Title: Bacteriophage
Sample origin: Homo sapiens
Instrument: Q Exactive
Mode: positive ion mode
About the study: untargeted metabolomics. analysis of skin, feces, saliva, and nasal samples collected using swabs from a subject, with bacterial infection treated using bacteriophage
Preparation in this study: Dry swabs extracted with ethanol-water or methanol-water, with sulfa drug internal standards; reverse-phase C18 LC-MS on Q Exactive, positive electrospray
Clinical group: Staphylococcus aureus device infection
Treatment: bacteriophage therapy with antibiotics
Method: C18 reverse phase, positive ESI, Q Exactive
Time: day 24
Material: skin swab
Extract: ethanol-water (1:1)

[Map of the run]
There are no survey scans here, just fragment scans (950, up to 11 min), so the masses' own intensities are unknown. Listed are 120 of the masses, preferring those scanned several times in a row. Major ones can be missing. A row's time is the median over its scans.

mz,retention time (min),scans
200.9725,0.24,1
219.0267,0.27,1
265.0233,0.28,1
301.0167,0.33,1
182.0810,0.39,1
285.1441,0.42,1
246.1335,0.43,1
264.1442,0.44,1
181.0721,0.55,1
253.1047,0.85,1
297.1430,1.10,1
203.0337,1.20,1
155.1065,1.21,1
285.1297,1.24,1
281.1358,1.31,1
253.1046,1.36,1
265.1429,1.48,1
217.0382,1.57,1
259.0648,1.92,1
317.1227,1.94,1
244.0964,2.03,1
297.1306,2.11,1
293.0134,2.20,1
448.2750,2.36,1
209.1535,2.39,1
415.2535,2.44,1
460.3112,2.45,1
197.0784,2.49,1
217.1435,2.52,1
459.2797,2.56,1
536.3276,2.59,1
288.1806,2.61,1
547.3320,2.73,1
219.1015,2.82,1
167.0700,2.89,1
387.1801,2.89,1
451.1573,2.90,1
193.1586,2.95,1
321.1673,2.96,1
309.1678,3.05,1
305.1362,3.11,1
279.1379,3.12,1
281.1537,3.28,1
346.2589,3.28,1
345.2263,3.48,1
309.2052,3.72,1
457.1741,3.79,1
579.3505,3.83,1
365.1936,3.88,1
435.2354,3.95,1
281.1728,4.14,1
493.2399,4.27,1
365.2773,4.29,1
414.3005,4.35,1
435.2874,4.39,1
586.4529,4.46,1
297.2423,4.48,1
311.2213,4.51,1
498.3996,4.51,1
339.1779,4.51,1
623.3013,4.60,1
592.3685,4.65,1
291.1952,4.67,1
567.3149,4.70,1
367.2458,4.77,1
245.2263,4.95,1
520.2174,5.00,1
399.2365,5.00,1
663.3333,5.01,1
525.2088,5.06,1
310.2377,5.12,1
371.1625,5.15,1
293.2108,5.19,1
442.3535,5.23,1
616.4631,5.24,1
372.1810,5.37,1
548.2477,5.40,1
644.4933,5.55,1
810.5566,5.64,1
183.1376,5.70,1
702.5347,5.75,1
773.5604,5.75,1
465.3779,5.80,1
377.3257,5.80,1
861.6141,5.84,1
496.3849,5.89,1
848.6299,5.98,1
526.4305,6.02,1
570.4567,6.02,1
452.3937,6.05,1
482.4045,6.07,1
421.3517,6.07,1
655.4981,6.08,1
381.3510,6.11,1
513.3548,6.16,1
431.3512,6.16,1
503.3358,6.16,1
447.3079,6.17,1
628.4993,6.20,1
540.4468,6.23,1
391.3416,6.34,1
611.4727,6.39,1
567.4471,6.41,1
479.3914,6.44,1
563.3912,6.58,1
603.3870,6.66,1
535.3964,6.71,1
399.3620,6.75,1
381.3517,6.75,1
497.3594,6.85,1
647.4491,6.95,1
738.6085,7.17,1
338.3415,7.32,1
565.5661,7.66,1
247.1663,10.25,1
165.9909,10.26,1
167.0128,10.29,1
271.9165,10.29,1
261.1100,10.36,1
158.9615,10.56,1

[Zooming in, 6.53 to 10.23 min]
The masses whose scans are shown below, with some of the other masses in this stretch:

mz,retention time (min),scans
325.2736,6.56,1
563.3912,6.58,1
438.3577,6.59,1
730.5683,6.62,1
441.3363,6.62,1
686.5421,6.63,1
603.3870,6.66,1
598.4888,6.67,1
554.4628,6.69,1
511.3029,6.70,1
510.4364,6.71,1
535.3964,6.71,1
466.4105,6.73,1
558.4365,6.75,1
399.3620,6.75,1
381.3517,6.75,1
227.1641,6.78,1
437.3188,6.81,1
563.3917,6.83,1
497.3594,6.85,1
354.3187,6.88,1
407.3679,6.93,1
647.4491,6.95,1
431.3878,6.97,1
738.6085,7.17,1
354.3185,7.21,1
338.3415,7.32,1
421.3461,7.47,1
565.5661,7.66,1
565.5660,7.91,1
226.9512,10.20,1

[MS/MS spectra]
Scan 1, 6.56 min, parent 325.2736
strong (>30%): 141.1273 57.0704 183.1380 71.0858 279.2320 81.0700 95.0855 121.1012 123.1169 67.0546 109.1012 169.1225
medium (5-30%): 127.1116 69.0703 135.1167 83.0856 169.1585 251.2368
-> Ion C20H37O3+, likely [M+H]+ of C20H36O3; structure open.
Peak formulas, by exact mass: 57.0704 C4H9+; 67.0546 C5H7+; 69.0703 C5H9+; 71.0858 C5H11+; 81.0700 C6H9+; 83.0856 C6H11+; 95.0855 C7H11+; 109.1012 C8H13+; 121.1012 C9H13+; 123.1169 C9H15+; 127.1116 C8H15O+; 135.1167 C10H15+; 141.1273 C9H17O+; 169.1225 C10H17O2+; 169.1585 C11H21O+; 183.1380 C11H19O2+; 251.2368 C17H31O+ (C3H6O2 lost); 279.2320 C18H31O2+ (C2H6O lost)

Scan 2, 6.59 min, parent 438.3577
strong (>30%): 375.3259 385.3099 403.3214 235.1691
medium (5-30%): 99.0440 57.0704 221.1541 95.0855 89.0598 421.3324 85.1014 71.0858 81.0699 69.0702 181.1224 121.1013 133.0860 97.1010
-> Ion C26H48NO4+, likely [M+NH4]+ of C26H44O4; structure open.
Peak formulas, by exact mass: 57.0704 C4H9+; 69.0702 C5H9+; 71.0858 C5H11+; 81.0699 C6H9+; 85.1014 C6H13+; 95.0855 C7H11+; 97.1010 C7H13+; 99.0440 C5H7O2+; 121.1013 C9H13+; 181.1224 C11H17O2+; 221.1541 C14H21O2+; 235.1691 C15H23O2+; 375.3259 C25H43O2+ (CH5NO2 lost); 385.3099 C26H41O2+ (2 H2O + NH3 lost); 403.3214 C26H43O3+ (H2O + NH3 lost); 421.3324 C26H45O4+ (NH3 lost)

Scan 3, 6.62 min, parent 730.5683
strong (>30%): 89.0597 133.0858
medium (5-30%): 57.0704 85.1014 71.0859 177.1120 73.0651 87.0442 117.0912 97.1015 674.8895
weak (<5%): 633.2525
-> [M+NH4]+ of C37H76O12; a weak lead is CCCCCCCCCCCCCCCOCCOCCOCCOCCOCCOCCOCCOCCOCCOCCOCCO or something close to it. Likely class: Organooxygen compounds.
Peak formulas, by exact mass: 57.0704 C4H9+; 71.0859 C5H11+; 73.0651 C4H9O+; 85.1014 C6H13+; 87.0442 C4H7O2+; 89.0597 C4H9O2+; 97.1015 C7H13+; 117.0912 C6H13O2+; 133.0858 C6H13O3+; 177.1120 C8H17O4+

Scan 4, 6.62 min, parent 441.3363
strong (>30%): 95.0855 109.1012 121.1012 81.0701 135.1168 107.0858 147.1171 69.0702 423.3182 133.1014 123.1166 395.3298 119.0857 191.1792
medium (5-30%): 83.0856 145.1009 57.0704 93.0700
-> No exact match. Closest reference: Ursolic acid, CC1CCC2(C(=O)O)CCC3(C)C(=CCC4C5(C)CCC(O)C(C)(C)C5CCC43C)C2C1C ([M+H-H2O]+ 439.3571), shifted by +1.9793 (+O -CH2). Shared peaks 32, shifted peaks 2. That gives C29H45O3+. The formula is firmer than the structure.
Peak formulas, by exact mass: 57.0704 C4H9+; 69.0702 C5H9+; 81.0701 C6H9+; 83.0856 C6H11+; 93.0700 C7H9+; 95.0855 C7H11+; 107.0858 C8H11+; 109.1012 C8H13+; 119.0857 C9H11+; 121.1012 C9H13+; 123.1166 C9H15+; 133.1014 C10H13+; 135.1168 C10H15+; 145.1009 C11H13+; 147.1171 C11H15+; 191.1792 C14H23+; 395.3298 C28H43O+ (CH2O2 lost)

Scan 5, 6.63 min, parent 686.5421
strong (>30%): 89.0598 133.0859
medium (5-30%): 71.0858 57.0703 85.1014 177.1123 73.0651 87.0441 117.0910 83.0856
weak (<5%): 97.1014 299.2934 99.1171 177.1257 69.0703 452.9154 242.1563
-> [M+NH4]+ of C35H72O11; a weak lead is CCCCCCCCCCCCCCCOCCOCCOCCOCCOCCOCCOCCOCCOCCOCCO or something close to it.
Possible structures for C35H72O11 [M+NH4]+ (probability): CCCCCCCCCCCCCCCOCCOCCOCCOCCOCCOCCOCCOCCOCCOCCO: 40%; none of these: 60%
Peak formulas, by exact mass: 57.0703 C4H9+; 71.0858 C5H11+; 73.0651 C4H9O+; 83.0856 C6H11+; 85.1014 C6H13+; 87.0441 C4H7O2+; 89.0598 C4H9O2+; 97.1014 C7H13+; 117.0910 C6H13O2+; 133.0859 C6H13O3+; 177.1123 C8H17O4+

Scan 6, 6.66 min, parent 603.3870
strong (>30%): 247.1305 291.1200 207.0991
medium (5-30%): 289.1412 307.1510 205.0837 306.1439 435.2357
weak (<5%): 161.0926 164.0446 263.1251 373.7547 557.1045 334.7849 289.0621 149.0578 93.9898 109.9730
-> Tentative composition C30H60KO9+. Another ion of the same compound would help confirm this.

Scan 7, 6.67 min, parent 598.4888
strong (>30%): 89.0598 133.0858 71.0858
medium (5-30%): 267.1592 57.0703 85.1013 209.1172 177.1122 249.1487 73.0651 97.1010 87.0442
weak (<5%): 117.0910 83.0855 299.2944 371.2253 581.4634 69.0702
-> [M+NH4]+ of C31H64O9; a weak lead is CCCCCCCCCCCCCCCOCCOCCOCCOCCOCCOCCOCCOCCO or something close to it.
Peak formulas, by exact mass: 57.0703 C4H9+; 71.0858 C5H11+; 73.0651 C4H9O+; 83.0855 C6H11+; 85.1013 C6H13+; 87.0442 C4H7O2+; 97.1010 C7H13+; 117.0910 C6H13O2+; 209.1172 C12H17O3+; 249.1487 C15H21O3+; 267.1592 C15H23O4+; 299.2944 C19H39O2+

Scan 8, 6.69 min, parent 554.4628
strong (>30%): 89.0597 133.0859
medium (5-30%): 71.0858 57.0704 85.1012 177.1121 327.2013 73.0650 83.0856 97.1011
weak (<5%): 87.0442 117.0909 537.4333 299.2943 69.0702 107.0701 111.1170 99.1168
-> [M+NH4]+ of C29H60O8; a weak lead is CCCCCCCCCCCCCCCOCCOCCOCCOCCOCCOCCOCCO or something close to it.
Peak formulas, by exact mass: 57.0704 C4H9+; 71.0858 C5H11+; 73.0650 C4H9O+; 83.0856 C6H11+; 85.1012 C6H13+; 87.0442 C4H7O2+; 97.1011 C7H13+; 117.0909 C6H13O2+; 327.2013 C14H31O8+

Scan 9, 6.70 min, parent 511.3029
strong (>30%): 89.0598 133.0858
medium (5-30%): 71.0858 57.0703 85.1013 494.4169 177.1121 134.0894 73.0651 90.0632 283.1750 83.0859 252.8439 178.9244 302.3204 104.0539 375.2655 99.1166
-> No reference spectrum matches. Tentative formulas, best first: C24H48O9P+ 0.61. If right, neutral C24H47O9P, [M+H]+. Assuming C24H48O9P+: fragment formulas: 375.2655 C20H40O4P+, 177.1121 C8H17O4+, 133.0858 C6H13O3+, 99.1166 C7H15+, 89.0598 C4H9O2+, 85.1013 C6H13+, 83.0859 C6H11+, 73.0651 C4H9O+, 71.0858 C5H11+, 57.0703 C4H9+.

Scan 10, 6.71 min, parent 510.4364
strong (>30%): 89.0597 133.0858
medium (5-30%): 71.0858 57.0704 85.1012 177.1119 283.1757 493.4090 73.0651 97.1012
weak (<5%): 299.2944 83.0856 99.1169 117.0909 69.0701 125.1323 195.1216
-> [M+NH4]+ of C27H56O7; a weak lead is CCCCCCCCCCCCCCCOCCOCCOCCOCCOCCOCCO or something close to it.
Peak formulas, by exact mass: 57.0704 C4H9+; 71.0858 C5H11+; 73.0651 C4H9O+; 85.1012 C6H13+; 97.1012 C7H13+; 283.1757 C12H27O7+; 493.4090 C27H57O7+ (NH3 lost)

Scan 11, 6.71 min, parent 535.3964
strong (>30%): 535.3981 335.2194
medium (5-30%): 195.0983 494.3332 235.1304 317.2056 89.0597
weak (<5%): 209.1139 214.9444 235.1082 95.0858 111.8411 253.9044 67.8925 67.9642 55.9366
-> Ion C30H56NaO6+, likely [M+Na]+ of C30H56O6; structure open.
Peak formulas, by exact mass: 95.0858 C7H11+; 195.0983 C9H16NaO3+; 209.1139 C10H18NaO3+; 235.1304 C12H20NaO3+; 335.2194 C18H32NaO4+; 535.3981 precursor

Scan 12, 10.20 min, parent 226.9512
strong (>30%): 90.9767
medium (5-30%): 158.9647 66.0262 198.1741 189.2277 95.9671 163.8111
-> Reads as salt cluster ion.

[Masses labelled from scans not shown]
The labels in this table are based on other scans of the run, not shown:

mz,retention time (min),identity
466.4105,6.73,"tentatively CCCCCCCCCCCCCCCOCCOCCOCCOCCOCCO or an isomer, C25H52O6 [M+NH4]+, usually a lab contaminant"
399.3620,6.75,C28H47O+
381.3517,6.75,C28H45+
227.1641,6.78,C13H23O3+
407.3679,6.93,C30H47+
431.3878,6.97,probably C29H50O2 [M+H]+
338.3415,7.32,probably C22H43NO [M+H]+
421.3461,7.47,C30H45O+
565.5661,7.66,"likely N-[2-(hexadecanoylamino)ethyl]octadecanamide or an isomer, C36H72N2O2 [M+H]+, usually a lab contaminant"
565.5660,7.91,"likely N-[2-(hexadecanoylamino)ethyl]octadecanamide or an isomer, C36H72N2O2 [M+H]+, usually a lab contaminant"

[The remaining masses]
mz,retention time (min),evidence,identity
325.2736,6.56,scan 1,probably C20H36O3 [M+H]+
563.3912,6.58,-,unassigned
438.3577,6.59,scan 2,probably C26H44O4 [M+NH4]+
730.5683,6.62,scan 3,"tentatively CCCCCCCCCCCCCCCOCCOCCOCCOCCOCCOCCOCCOCCOCCOCCOCCO or an isomer, C37H76O12 [M+NH4]+, usually a lab contaminant"
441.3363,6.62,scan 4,C29H45O3+
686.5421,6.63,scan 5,"tentatively CCCCCCCCCCCCCCCOCCOCCOCCOCCOCCOCCOCCOCCOCCOCCO or an isomer, C35H72O11 [M+NH4]+, usually a lab contaminant"
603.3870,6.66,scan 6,tentatively C30H60KO9+
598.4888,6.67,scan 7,"tentatively CCCCCCCCCCCCCCCOCCOCCOCCOCCOCCOCCOCCOCCO or an isomer, C31H64O9 [M+NH4]+, usually a lab contaminant"
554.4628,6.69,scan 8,"tentatively CCCCCCCCCCCCCCCOCCOCCOCCOCCOCCOCCOCCO or an isomer, C29H60O8 [M+NH4]+, usually a lab contaminant"
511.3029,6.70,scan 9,unassigned
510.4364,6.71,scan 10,"tentatively CCCCCCCCCCCCCCCOCCOCCOCCOCCOCCOCCO or an isomer, C27H56O7 [M+NH4]+, usually a lab contaminant"
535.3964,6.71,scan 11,probably C30H56O6 [M+Na]+
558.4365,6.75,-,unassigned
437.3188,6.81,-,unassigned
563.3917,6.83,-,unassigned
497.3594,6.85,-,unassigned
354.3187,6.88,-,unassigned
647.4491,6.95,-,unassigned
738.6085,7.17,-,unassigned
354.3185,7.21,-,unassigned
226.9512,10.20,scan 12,probably a salt cluster ion